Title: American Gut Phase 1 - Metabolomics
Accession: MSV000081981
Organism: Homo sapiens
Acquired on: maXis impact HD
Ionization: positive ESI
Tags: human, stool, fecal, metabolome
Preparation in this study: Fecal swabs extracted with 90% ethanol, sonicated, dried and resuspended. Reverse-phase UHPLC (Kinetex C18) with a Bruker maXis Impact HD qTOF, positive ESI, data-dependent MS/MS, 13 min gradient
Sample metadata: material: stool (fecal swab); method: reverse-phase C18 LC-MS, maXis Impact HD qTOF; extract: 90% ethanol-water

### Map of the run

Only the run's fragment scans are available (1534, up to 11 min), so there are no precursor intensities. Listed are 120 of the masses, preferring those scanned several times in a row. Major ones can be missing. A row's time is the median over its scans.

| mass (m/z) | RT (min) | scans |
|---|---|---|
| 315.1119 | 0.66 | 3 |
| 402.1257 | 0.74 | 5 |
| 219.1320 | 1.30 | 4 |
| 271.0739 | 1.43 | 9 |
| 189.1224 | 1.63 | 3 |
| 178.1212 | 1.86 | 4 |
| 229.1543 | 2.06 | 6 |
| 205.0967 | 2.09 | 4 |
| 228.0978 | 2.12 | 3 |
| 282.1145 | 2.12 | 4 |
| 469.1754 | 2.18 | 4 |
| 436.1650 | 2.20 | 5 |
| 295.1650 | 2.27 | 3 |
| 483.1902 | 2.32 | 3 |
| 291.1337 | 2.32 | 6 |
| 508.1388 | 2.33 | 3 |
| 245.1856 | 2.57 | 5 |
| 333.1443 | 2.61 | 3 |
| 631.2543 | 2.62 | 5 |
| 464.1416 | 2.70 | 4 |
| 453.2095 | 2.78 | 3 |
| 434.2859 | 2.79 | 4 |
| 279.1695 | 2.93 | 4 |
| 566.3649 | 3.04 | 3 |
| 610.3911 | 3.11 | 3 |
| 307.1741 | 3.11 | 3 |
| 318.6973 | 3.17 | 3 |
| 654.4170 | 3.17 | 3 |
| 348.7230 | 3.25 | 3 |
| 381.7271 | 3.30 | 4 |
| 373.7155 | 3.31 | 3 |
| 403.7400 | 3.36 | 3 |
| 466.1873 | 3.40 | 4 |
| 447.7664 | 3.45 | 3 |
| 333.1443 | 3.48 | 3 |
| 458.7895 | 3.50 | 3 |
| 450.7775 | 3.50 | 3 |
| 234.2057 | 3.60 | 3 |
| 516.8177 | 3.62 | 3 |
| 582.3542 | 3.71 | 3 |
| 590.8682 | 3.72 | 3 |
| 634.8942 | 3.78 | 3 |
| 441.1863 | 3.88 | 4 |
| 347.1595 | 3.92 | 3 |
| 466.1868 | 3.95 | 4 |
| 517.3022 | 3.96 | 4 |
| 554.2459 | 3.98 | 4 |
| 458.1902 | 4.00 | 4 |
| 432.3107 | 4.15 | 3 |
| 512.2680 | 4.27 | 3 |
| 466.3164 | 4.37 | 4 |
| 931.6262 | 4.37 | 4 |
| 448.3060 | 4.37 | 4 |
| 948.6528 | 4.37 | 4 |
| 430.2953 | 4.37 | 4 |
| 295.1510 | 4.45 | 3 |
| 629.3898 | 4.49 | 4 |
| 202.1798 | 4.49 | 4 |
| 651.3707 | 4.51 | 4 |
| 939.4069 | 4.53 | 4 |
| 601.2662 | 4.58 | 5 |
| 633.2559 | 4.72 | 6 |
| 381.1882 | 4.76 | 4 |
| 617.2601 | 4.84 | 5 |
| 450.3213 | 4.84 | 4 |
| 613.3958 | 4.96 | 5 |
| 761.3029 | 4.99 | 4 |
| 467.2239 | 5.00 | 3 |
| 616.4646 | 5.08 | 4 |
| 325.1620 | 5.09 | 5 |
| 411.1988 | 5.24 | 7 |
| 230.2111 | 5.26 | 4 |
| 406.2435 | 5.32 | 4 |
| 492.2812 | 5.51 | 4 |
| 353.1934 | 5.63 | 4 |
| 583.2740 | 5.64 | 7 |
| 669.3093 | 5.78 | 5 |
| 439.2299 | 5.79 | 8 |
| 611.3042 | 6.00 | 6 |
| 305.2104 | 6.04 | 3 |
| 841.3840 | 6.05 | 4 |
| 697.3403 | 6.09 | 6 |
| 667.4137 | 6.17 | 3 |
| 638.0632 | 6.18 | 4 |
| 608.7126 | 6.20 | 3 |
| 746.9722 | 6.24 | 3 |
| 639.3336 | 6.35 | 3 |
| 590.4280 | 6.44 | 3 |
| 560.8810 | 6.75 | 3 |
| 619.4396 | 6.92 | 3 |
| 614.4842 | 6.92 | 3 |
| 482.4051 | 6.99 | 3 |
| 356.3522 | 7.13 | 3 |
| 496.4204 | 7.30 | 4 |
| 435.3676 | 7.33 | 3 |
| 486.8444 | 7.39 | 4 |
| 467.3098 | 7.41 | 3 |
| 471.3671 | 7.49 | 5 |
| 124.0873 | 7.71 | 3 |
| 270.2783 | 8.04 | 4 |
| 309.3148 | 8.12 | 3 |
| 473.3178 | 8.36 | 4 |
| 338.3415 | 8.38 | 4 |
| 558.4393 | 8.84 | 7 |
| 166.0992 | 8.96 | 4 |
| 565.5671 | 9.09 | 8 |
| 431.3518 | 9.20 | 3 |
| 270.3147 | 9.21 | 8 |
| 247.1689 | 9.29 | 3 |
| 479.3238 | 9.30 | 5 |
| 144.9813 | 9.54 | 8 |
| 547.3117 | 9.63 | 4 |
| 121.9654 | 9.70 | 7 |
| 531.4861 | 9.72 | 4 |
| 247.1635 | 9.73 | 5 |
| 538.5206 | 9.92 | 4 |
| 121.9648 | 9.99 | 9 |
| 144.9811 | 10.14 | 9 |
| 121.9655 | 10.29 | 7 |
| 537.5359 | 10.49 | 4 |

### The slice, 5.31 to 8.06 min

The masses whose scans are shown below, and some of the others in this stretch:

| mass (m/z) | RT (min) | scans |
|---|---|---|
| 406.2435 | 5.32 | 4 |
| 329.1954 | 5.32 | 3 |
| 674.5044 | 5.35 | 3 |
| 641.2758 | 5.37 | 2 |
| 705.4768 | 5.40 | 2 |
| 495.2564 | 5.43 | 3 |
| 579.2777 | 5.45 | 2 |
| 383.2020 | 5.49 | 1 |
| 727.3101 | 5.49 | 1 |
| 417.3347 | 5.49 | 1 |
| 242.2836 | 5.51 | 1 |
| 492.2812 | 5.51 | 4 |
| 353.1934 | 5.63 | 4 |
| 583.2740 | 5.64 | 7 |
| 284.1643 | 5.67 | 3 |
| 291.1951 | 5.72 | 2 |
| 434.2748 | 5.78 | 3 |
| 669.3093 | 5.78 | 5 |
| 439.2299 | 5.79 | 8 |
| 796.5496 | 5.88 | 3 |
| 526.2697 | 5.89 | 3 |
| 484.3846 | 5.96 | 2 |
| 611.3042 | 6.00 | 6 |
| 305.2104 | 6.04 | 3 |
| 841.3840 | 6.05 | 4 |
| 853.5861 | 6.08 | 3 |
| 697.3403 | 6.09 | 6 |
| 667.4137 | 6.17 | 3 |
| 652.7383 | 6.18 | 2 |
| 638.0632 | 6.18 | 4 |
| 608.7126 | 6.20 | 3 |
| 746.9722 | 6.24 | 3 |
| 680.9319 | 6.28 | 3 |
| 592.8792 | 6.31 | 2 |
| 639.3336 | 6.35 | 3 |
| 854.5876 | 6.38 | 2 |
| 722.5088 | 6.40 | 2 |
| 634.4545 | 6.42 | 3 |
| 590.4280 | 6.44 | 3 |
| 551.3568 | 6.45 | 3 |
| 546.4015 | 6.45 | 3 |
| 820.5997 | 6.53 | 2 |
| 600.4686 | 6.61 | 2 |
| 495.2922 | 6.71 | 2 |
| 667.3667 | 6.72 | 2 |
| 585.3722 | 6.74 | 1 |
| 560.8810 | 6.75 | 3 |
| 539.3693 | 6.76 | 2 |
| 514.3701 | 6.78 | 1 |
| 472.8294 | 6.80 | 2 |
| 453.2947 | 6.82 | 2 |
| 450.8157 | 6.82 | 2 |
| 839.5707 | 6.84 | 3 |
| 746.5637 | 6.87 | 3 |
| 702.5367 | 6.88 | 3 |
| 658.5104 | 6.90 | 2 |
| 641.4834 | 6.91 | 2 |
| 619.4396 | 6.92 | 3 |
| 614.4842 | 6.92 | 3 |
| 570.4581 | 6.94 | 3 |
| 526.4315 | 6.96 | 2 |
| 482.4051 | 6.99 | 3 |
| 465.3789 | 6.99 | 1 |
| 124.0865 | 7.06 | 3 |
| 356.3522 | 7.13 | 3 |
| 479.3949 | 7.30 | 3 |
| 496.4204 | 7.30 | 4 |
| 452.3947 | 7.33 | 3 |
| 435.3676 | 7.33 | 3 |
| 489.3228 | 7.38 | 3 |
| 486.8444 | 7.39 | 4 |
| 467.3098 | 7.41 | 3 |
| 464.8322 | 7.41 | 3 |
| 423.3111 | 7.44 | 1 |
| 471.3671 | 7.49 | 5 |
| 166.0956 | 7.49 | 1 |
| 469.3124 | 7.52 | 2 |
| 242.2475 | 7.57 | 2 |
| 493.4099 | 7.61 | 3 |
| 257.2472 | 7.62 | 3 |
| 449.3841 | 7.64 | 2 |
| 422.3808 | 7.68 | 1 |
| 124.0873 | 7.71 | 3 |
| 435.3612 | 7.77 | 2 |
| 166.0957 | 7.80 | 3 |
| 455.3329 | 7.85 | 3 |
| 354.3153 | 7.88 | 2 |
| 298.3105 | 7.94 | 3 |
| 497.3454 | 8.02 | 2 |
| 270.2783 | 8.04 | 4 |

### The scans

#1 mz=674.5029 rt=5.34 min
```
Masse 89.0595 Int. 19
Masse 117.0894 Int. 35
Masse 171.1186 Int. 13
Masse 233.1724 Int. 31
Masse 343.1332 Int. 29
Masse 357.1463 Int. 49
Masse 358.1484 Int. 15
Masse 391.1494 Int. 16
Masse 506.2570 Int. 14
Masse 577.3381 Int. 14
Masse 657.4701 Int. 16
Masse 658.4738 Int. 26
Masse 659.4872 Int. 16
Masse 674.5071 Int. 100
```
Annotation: Best ion formula, uncertain: C33H72NO12+. This scan alone may not settle the call.

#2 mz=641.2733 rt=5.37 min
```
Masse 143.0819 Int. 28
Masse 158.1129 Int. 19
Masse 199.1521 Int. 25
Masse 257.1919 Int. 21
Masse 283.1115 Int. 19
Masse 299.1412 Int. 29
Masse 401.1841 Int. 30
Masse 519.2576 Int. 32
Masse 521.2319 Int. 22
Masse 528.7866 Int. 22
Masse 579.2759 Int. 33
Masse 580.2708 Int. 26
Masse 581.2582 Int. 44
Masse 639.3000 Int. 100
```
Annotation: Best ion formula, uncertain: C29H46NaO14+. This scan alone may not settle the call.

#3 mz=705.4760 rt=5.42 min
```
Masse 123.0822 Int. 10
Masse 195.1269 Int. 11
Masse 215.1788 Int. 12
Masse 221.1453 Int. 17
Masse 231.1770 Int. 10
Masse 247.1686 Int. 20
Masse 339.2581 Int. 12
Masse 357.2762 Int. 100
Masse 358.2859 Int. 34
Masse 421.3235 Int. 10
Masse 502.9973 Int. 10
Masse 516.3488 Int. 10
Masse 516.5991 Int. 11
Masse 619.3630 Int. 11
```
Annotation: No formula scored well. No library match.

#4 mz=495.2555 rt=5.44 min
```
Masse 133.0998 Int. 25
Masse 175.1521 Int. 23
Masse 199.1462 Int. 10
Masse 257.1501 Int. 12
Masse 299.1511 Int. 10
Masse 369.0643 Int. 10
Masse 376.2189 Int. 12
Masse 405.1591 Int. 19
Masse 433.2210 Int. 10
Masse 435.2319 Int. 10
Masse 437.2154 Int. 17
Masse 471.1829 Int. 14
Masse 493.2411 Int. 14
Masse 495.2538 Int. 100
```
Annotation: Best ion formula, uncertain: C24H40NaO9+. This scan alone may not settle the call.

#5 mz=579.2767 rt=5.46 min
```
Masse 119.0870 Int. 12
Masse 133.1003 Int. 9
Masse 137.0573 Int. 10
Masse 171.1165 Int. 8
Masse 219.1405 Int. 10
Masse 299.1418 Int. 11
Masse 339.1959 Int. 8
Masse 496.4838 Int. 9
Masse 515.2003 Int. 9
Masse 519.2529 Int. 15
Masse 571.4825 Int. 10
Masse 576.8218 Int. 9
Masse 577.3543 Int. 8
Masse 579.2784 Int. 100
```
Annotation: Best ion formula, uncertain: C28H44NaO11+. This scan alone may not settle the call.

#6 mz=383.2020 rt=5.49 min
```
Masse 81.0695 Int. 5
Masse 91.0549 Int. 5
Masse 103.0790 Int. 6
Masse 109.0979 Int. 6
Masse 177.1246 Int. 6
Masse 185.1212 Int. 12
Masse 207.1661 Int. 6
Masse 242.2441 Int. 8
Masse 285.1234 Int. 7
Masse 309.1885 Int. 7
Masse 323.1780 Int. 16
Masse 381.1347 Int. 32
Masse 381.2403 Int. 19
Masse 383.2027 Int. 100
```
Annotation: Best ion formula, uncertain: C18H32NaO7+. This scan alone may not settle the call.

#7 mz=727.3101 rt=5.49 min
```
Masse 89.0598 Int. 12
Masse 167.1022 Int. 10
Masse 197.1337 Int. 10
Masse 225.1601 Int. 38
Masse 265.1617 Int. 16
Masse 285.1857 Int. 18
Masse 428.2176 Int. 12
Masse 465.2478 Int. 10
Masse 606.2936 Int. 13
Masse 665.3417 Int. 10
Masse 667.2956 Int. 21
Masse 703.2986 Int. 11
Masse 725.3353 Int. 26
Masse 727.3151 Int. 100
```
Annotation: Best ion formula, uncertain: C33H52NaO16+. This scan alone may not settle the call.

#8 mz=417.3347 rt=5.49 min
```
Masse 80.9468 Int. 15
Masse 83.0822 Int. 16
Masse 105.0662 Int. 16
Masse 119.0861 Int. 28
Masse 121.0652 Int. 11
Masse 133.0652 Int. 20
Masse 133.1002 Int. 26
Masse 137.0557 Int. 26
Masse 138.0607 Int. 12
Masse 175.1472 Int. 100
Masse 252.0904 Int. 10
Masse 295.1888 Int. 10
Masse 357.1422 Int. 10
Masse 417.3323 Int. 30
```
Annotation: Best ion formula, uncertain: C27H45O3+. Confidence 0.68. Likely class: Steroids and steroid derivatives.
Assigned peaks: 417.3323 C27H45O3+ precursor | 175.1472 C13H19+ | 133.1002 C10H13+ | 133.0652 C9H9O+ | 121.0652 C8H9O+ | 119.0861 C9H11+
Candidates for C27H44O3 [M+H]+, with the chance of each: 0.47 Calcitriol, C=C1C(=CC=C2CCCC3(C)C2CCC3C(C)CCCC(C)(C)O)CC(O)CC1O | 0.53 not listed

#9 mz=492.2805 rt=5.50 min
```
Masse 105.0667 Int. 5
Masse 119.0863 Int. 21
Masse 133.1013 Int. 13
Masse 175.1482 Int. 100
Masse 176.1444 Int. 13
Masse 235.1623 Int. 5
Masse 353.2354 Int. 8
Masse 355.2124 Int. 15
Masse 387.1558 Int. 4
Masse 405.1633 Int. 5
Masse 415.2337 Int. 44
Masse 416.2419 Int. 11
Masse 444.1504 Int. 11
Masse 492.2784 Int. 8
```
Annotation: Likely formula C23H38O10 ([M+NH4]+, ion C23H42NO10+). Confidence 0.81. Likely class: Carboxylic acids and derivatives.
Assigned peaks: 492.2784 C23H42NO10+ precursor | 416.2419 C21H36O8+• | 415.2337 C21H35O8+ (C2H7NO2 lost) | 355.2124 C19H31O6+ (C4H11NO4 lost) | 175.1482 C13H19+ | 133.1013 C10H13+ | 119.0863 C9H11+
Candidates for C23H38O10 [M+NH4]+, with the chance of each: 0.09 (4,6,7,9-tetraacetyloxy-5-propyldecan-2-yl) acetate, CCCC(C(CC(C)OC(C)=O)OC(C)=O)C(OC(C)=O)C(CC(C)OC(C)=O)OC(C)=O | 0.05 CCCC(CC(CC(CC(CC(C)OC(C)=O)OC(C)=O)OC(C)=O)OC(C)=O)OC(C)=O (in silico) | 0.86 not listed

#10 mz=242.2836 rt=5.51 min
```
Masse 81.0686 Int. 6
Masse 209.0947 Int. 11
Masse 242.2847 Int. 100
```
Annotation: Ion formula C16H36N+; adduct and structure open. This scan alone may not settle the call.

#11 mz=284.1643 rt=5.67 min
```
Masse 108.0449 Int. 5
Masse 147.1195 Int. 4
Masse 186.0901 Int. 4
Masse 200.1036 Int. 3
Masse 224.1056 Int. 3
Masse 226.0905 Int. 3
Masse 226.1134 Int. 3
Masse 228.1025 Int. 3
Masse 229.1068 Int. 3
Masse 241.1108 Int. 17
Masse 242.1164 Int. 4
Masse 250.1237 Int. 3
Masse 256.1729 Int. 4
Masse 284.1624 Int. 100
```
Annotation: Likely formula C18H21NO2 ([M+H]+, ion C18H22NO2+). Confidence 0.81.
Assigned peaks: 284.1624 C18H22NO2+ precursor | 250.1237 C17H16NO+ | 241.1108 C15H15NO2+• | 228.1025 C14H14NO2+ (C4H8 lost) | 224.1056 C15H14NO+ (C3H8O lost) | 186.0901 C12H12NO+ (C6H10O lost) | 108.0449 C6H6NO+ (C12H16O lost)

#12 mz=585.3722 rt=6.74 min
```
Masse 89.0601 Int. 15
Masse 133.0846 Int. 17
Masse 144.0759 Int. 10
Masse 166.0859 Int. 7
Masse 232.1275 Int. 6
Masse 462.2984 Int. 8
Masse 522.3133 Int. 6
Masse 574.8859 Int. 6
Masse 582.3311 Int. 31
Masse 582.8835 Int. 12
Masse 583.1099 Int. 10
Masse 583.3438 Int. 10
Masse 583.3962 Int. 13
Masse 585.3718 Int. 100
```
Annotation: Fragments with one fitting formula: 144.0759 C5H10N3O2+, 89.0601 C4H9O2+. Often a marker: 89.0601 (polyethylene glycol unit); isomers are possible. No formula scored well. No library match.

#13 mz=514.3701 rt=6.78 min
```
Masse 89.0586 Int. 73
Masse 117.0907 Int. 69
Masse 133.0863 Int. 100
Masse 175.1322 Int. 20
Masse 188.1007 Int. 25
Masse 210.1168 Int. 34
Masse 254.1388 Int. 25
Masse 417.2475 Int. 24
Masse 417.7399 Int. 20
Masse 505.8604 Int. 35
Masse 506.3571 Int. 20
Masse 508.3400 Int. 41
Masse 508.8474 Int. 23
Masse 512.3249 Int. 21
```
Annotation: Best ion formula, uncertain: C28H52NO7+. This scan alone may not settle the call. Much of the strong signal is not assigned to this ion.

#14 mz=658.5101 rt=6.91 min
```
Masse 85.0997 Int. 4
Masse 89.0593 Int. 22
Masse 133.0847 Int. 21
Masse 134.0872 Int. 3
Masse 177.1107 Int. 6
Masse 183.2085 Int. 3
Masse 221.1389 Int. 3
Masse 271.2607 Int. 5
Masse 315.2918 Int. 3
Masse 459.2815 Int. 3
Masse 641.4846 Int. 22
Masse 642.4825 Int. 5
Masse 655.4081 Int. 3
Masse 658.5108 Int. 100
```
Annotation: Tentatively C13-Alcohol-10-ethoxylate, CCCCCCCCCCCCCOCCOCCOCCOCCOCCOCCOCCOCCOCCOCCO or a related isomer (C33H68O11, [M+NH4]+). Confidence 0.52. Likely class: Organooxygen compounds.
Assigned peaks: 658.5108 C33H72NO11+ precursor | 641.4846 C33H69O11+ (NH3 lost) | 459.2815 C20H43O11+ (C13H29N lost) | 315.2918 C22H37N+• | 221.1389 C10H21O5+ | 177.1107 C8H17O4+ | 133.0847 C6H13O3+ | 89.0593 C4H9O2+
Candidates for C33H68O11 [M+NH4]+, with the chance of each: 0.40 C13-Alcohol-10-ethoxylate, CCCCCCCCCCCCCOCCOCCOCCOCCOCCOCCOCCOCCOCCOCCO | 0.07 CC(C)CCCCCCCCCCOCCOCCOCCOCCOCCOCCOCCOCCOCCOCCO | 0.53 not listed

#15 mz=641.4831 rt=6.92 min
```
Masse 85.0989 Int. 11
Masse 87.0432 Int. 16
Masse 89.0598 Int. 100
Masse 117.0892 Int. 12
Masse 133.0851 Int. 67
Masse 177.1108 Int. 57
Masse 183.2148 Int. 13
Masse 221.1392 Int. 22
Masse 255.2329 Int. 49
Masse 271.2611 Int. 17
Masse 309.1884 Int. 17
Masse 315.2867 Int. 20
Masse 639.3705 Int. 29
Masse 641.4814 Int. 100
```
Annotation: Appears at about the same time as scan 14, and together they fit one molecule, C33H68O11, as [M+NH4]+ there and [M+H]+ here. So this ion is probably C33H69O11+.
Assigned peaks: 641.4814 C33H69O11+ precursor | 309.1884 C14H29O7+ | 271.2611 C17H35O2+ | 255.2329 C16H31O2+ | 221.1392 C10H21O5+ | 177.1108 C8H17O4+ | 133.0851 C6H13O3+ | 89.0598 C4H9O2+ | 87.0432 C4H7O2+
Candidates for C33H68O11 [M+H]+, with the chance of each: 0.33 C13-Alcohol-10-ethoxylate, CCCCCCCCCCCCCOCCOCCOCCOCCOCCOCCOCCOCCOCCOCCO | 0.03 CC(C)CCCCCCCCCCOCCOCCOCCOCCOCCOCCOCCOCCOCCOCCO | 0.64 not listed

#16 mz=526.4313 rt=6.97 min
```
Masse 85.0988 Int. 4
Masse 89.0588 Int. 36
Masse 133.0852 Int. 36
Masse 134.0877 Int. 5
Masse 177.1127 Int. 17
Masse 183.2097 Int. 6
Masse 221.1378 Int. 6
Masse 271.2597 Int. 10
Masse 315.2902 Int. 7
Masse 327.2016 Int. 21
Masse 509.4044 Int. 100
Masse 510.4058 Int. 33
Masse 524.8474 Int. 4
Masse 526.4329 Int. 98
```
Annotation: Likely formula C27H56O8 ([M+NH4]+, ion C27H60NO8+). Confidence 0.91. Likely class: Organooxygen compounds.
Assigned peaks: 526.4329 C27H60NO8+ precursor | 509.4044 C27H57O8+ (NH3 lost) | 327.2016 C14H31O8+ (C13H29N lost) | 183.2097 C13H27+
Candidates for C27H56O8 [M+NH4]+, with the chance of each: 0.23 CCCCCCCCCCCCCOCCOCCOCCOCCOCCOCCOCCO | 0.16 CC(C)CCCCCCCCCCOCCOCCOCCOCCOCCOCCOCCO | 0.61 not listed

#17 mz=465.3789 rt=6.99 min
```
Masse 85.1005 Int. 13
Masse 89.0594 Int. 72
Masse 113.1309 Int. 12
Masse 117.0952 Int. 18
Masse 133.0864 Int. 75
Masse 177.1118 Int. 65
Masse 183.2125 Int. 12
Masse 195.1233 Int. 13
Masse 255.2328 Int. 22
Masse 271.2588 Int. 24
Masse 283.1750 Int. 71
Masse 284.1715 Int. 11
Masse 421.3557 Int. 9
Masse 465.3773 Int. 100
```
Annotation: Likely formula C25H52O7 ([M+H]+, ion C25H53O7+). Confidence 0.94. Likely class: Organooxygen compounds.
Assigned peaks: 465.3773 C25H53O7+ precursor | 283.1750 C12H27O7+ (C13H26 lost) | 255.2328 C16H31O2+ | 195.1233 C8H19O5+ | 85.1005 C6H13+
Candidates for C25H52O7 [M+H]+, with the chance of each: 0.26 CCCCCCCCCCCCCOCCOCCOCCOCCOCCOCCO | 0.04 CC(C)CCCCCCCCCCOCCOCCOCCOCCOCCOCCO | 0.70 not listed

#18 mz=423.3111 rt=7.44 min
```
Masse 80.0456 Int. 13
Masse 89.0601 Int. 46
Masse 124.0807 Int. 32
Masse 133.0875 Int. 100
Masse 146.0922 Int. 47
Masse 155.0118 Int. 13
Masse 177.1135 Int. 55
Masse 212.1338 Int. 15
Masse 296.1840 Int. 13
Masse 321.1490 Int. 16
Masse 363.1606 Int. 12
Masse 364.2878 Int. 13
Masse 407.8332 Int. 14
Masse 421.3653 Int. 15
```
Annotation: Best ion formula, uncertain: C25H43O5+.

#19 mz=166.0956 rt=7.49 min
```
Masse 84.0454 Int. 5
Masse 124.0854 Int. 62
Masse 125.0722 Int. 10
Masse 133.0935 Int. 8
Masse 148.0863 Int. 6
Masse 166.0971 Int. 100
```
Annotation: Mass differences fit C2H2O to 124.0854. Fragments with one fitting formula: 148.0863 C8H10N3+. No formula scored well. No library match.

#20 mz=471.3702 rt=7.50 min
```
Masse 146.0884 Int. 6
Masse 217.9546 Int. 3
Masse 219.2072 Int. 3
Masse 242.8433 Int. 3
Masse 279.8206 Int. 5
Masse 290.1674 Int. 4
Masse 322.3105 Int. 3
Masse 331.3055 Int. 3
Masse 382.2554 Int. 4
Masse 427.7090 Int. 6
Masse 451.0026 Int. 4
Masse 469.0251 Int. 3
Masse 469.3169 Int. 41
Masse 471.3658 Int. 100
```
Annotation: Best ion formula, uncertain: C27H51O6+. This scan alone may not settle the call.

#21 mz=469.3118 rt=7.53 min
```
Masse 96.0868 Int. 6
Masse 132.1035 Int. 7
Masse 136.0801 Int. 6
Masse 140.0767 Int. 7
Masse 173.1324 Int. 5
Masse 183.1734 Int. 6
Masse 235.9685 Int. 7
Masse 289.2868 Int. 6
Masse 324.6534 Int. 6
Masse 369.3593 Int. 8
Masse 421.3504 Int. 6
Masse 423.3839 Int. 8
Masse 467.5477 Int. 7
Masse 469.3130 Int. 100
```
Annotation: Best ion formula, uncertain: C24H46NaO7+. This ion alone may not settle the call.

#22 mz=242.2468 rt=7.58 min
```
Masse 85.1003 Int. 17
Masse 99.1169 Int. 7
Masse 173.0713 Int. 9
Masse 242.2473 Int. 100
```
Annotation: Best ion formula, uncertain: C15H32NO+. Confidence 0.64.
Assigned peaks: 242.2473 C15H32NO+ precursor | 99.1169 C7H15+ (C8H17NO lost) | 85.1003 C6H13+ (C9H19NO lost)

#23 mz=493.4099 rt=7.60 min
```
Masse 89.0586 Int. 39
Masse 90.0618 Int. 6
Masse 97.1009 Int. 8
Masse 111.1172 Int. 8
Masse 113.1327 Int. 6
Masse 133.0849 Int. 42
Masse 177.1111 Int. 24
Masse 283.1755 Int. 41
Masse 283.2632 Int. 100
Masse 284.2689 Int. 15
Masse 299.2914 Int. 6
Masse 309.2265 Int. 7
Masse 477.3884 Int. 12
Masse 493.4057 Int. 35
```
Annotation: Likely formula C27H56O7 ([M+H]+, ion C27H57O7+). Confidence 0.90.
Assigned peaks: 493.4057 C27H57O7+ precursor | 309.2265 C15H33O6+ (C12H24O lost) | 283.1755 C12H27O7+ | 113.1327 C8H17+ | 111.1172 C8H15+ | 97.1009 C7H13+
Candidates for C27H56O7 [M+H]+, with the chance of each: 0.45 CCCCCCCCCCCCCCCOCCOCCOCCOCCOCCOCCO | 0.55 not listed

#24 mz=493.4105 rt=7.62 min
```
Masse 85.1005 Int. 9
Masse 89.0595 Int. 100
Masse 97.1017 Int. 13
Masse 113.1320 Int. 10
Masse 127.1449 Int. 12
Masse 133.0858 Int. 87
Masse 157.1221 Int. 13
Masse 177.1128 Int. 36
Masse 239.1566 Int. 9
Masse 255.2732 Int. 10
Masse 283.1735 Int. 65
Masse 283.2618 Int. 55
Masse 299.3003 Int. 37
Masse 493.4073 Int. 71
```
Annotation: Likely formula C27H56O7 ([M+H]+, ion C27H57O7+). Confidence 0.90.
Assigned peaks: 493.4073 C27H57O7+ precursor | 283.1735 C12H27O7+ | 157.1221 C9H17O2+ | 113.1320 C8H17+ | 97.1017 C7H13+ | 85.1005 C6H13+
Candidates for C27H56O7 [M+H]+, with the chance of each: 0.45 CCCCCCCCCCCCCCCOCCOCCOCCOCCOCCOCCO | 0.55 not listed

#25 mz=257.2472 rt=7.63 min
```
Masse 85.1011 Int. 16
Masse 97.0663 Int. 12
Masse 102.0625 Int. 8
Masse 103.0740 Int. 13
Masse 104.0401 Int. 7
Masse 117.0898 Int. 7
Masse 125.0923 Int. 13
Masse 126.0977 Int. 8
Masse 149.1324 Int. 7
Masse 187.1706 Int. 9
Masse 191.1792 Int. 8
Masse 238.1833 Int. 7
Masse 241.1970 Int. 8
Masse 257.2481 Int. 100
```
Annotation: Likely formula C16H32O2 ([M+H]+, ion C16H33O2+).

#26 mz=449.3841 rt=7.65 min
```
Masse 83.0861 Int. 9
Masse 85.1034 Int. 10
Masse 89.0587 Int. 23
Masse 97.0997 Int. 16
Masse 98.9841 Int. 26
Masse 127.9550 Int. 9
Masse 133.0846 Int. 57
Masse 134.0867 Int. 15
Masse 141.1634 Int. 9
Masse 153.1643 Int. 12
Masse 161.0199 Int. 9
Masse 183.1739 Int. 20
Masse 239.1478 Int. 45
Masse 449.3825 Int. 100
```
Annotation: Likely formula C25H52O6 ([M+H]+, ion C25H53O6+).

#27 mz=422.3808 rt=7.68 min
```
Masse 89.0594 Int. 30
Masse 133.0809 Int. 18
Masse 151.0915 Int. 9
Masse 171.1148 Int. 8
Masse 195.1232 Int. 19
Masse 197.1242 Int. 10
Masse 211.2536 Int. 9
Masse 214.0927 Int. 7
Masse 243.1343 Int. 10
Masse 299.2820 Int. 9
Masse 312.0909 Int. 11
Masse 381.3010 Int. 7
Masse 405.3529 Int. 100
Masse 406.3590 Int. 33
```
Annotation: Best ion formula, uncertain: C23H52NO5+. This scan alone may not settle the call.

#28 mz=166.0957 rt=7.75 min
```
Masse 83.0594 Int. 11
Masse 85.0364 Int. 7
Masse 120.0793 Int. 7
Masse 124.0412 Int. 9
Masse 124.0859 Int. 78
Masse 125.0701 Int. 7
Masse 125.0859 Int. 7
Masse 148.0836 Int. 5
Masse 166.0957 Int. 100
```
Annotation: Mass differences fit C2H2O to 124.0859. Fragments with one fitting formula: 124.0859 C6H10N3+, 83.0594 C4H7N2+. No formula scored well. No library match.

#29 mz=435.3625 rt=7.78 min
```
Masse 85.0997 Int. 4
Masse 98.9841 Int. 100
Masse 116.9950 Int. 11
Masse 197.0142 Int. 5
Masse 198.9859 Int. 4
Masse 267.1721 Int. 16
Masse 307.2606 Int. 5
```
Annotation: Tentatively Tris(2-ethylhexyl)phosphate, CCCCC(CC)COP(=O)(OCC(CC)CCCC)OCC(CC)CCCC (C24H51O4P, [M+H]+). Confidence 0.68. Likely class: Organic phosphoric acids and derivatives.
Assigned peaks: 267.1721 C12H28O4P+ (C12H24 lost) | 98.9841 H4O4P+
Candidates for C24H51O4P [M+H]+, with the chance of each: 0.68 Tris(2-ethylhexyl)phosphate, CCCCC(CC)COP(=O)(OCC(CC)CCCC)OCC(CC)CCCC | 0.05 dodecyl dihexyl phosphate, CCCCCCCCCCCCOP(=O)(OCCCCCC)OCCCCCC | 0.27 not listed

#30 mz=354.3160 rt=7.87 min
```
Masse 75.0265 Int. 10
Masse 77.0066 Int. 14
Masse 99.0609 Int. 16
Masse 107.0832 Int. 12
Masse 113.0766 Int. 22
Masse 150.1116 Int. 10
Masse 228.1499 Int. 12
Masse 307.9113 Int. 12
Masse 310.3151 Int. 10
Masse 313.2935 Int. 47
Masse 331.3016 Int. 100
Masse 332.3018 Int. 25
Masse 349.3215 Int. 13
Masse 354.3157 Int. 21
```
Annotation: Fragments with one fitting formula: 150.1116 C6H16NO3+. No formula scored well. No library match.

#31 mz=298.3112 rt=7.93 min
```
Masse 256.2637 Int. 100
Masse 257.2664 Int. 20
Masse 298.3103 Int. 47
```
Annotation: Likely formula C19H39NO ([M+H]+, ion C19H40NO+). This scan alone may not settle the call. Confidence 0.86.
Assigned peaks: 298.3103 C19H40NO+ precursor | 256.2637 C16H34NO+ (C3H6 lost)

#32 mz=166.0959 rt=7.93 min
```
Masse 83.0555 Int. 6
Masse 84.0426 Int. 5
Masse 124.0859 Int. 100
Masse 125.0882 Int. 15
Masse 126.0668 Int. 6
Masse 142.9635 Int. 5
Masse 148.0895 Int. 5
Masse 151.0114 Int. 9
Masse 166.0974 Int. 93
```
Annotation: Mass differences fit C2H2O to 124.0859. Fragments with one fitting formula: 124.0859 C6H10N3+. No formula scored well. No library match.

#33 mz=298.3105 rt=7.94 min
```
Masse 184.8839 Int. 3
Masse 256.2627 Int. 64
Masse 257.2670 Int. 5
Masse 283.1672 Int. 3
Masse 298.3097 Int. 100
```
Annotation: Likely formula C19H39NO ([M+H]+, ion C19H40NO+). Confidence 0.91. Likely class: Fatty Acyls. This scan alone may not settle the call.
Assigned peaks: 298.3097 C19H40NO+ precursor | 256.2627 C16H34NO+ (C3H6 lost)
Candidates for C19H39NO [M+H]+, with the chance of each: 0.20 Hexadecanoic acid propylamide, CCCCCCCCCCCCCCCC(=O)NCCC | 0.10 N,N-dimethylheptadecanamide, CCCCCCCCCCCCCCCCC(=O)N(C)C | 0.70 not listed

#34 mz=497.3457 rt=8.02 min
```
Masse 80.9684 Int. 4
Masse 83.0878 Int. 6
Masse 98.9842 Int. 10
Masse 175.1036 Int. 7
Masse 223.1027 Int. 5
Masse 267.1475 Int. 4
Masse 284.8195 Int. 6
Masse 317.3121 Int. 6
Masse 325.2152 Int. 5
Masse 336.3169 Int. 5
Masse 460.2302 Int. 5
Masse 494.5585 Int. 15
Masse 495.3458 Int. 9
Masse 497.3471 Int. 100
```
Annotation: Best ion formula, uncertain: C28H49O7+. This scan alone may not settle the call.

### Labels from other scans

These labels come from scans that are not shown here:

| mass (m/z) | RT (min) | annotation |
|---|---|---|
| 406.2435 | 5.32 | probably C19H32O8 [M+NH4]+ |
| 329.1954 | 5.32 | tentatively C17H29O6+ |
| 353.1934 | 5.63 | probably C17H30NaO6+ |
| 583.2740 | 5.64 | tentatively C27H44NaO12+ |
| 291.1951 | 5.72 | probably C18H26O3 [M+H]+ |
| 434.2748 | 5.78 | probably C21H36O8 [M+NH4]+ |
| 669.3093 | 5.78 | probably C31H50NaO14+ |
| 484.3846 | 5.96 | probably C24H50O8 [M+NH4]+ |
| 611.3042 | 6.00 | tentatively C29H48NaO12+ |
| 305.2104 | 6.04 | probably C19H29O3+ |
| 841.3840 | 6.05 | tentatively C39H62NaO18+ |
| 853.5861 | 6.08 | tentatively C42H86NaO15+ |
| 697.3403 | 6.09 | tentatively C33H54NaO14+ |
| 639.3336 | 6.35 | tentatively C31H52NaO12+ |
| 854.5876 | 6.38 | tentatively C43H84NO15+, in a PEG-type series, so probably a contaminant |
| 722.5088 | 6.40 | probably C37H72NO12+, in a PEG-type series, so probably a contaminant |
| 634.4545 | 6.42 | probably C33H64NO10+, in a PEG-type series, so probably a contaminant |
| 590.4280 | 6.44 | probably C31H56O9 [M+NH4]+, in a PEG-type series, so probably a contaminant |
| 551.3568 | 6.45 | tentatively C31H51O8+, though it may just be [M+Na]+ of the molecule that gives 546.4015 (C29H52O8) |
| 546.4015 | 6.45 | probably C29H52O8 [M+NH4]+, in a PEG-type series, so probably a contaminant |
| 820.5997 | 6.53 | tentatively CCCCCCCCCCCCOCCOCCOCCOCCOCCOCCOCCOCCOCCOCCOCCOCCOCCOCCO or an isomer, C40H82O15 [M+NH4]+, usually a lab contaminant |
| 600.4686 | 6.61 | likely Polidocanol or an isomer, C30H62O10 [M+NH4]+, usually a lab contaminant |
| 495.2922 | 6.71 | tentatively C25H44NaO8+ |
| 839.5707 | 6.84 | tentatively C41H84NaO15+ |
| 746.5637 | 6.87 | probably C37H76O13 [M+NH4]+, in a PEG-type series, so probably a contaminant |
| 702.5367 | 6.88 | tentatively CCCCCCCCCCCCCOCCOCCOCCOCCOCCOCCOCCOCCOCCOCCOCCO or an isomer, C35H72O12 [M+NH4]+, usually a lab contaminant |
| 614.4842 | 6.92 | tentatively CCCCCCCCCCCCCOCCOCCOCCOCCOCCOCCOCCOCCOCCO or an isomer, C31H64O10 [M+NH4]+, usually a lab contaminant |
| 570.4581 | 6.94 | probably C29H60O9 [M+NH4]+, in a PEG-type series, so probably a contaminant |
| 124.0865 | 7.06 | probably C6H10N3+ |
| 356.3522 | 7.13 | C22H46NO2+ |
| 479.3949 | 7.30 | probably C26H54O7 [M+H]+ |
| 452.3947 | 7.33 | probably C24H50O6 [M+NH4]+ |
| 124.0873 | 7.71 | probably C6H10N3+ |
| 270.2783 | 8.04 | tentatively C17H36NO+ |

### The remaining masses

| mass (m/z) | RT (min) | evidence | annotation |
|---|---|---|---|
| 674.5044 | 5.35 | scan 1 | tentatively C33H72NO12+ |
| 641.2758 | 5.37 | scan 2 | tentatively C29H46NaO14+ |
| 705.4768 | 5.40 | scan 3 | not assigned |
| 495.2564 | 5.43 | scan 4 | tentatively C24H40NaO9+ |
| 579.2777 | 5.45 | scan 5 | tentatively C28H44NaO11+ |
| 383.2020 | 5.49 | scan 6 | tentatively C18H32NaO7+ |
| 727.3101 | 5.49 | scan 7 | tentatively C33H52NaO16+ |
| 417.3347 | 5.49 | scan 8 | tentatively C27H45O3+ |
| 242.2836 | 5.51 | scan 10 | probably C16H36N+ |
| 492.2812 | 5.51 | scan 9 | probably C23H38O10 [M+NH4]+ |
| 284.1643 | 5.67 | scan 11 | probably C18H21NO2 [M+H]+ |
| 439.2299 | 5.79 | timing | probably [M+Na]+ of the molecule that gives 434.2748 (C21H36O8) |
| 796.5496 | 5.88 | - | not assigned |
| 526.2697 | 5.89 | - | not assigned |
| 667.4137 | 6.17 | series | likely a PEG-type polymer or detergent, in a series with steps of C2H4O |
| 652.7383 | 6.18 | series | likely a PEG-type polymer or detergent, in a series with steps of C2H4O |
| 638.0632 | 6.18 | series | likely a PEG-type polymer or detergent, in a series with steps of C2H4O |
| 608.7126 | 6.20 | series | likely a PEG-type polymer or detergent, in a series with steps of C2H4O |
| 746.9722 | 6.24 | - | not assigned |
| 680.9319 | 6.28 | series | likely a PEG-type polymer or detergent, in a series with steps of C2H4O |
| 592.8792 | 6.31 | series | likely a PEG-type polymer or detergent, in a series with steps of C2H4O |
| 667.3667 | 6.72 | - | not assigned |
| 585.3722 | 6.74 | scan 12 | not assigned |
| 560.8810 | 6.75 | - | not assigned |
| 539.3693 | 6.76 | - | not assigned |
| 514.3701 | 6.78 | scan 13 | tentatively C28H52NO7+ (the spectrum may be mixed) |
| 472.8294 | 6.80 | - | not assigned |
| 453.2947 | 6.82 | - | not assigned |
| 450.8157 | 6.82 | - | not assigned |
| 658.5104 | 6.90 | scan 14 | tentatively C13-Alcohol-10-ethoxylate or an isomer, C33H68O11 [M+NH4]+, usually a lab contaminant |
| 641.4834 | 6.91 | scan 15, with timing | probably [M+H]+ of the molecule that gives 658.5104 (tentatively C13-Alcohol-10-ethoxylate or an isomer), usually a lab contaminant |
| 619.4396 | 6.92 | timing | probably [M+Na]+ of the molecule that gives 614.4842 (tentatively CCCCCCCCCCCCCOCCOCCOCCOCCOCCOCCOCCOCCOCCO or an isomer), usually a lab contaminant |
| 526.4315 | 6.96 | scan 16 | probably C27H56O8 [M+NH4]+, in a PEG-type series, so probably a contaminant |
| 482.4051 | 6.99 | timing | probably [M+NH4]+ of the molecule that gives 465.3789 (C25H52O7) |
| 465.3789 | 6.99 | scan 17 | probably C25H52O7 [M+H]+ |
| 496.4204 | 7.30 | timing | probably [M+NH4]+ of the molecule that gives 479.3949 (C26H54O7) |
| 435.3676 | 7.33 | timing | probably [M+H]+ of the molecule that gives 452.3947 (C24H50O6) |
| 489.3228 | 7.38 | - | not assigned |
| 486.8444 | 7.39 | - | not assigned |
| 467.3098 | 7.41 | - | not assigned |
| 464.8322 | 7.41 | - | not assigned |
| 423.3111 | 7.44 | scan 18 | tentatively C25H43O5+ |
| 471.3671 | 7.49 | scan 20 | tentatively C27H51O6+ |
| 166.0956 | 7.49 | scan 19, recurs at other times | not assigned (perhaps background, or a peak's tail) |
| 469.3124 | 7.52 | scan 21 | tentatively C24H46NaO7+ |
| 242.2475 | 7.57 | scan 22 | tentatively C15H32NO+ |
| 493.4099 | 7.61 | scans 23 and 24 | probably C27H56O7 [M+H]+ |
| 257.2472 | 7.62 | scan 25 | probably C16H32O2 [M+H]+ |
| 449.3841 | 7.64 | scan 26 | probably C25H52O6 [M+H]+ |
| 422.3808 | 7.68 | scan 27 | tentatively C23H52NO5+ |
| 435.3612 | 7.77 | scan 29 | tentatively Tris(2-ethylhexyl)phosphate, C24H51O4P [M+H]+, usually a lab contaminant |
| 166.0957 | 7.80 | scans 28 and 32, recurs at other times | not assigned (perhaps background, or a peak's tail) |
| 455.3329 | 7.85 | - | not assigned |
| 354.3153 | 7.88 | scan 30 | not assigned |
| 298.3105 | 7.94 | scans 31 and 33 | probably C19H39NO [M+H]+ |
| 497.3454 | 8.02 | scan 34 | tentatively C28H49O7+ |

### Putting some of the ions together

- At 5.78 min, 2 masses probably come from one molecule, C21H36O8: 434.2748 [M+NH4]+ and 439.2299 [M+Na]+.
- At 6.90 min, 2 masses probably come from one molecule, tentatively C13-Alcohol-10-ethoxylate or an isomer (C33H68O11), usually a lab contaminant: 658.5104 [M+NH4]+ and 641.4834 [M+H]+.
- At 6.92 min, 2 masses probably come from one molecule, tentatively CCCCCCCCCCCCCOCCOCCOCCOCCOCCOCCOCCOCCOCCO or an isomer (C31H64O10), usually a lab contaminant: 614.4842 [M+NH4]+ and 619.4396 [M+Na]+.
- At 6.99 min, 2 masses probably come from one molecule, C25H52O7: 465.3789 [M+H]+ and 482.4051 [M+NH4]+.
- At 7.30 min, 2 masses probably come from one molecule, C26H54O7: 479.3949 [M+H]+ and 496.4204 [M+NH4]+.
- At 7.33 min, 2 masses probably come from one molecule, C24H50O6: 452.3947 [M+NH4]+ and 435.3676 [M+H]+.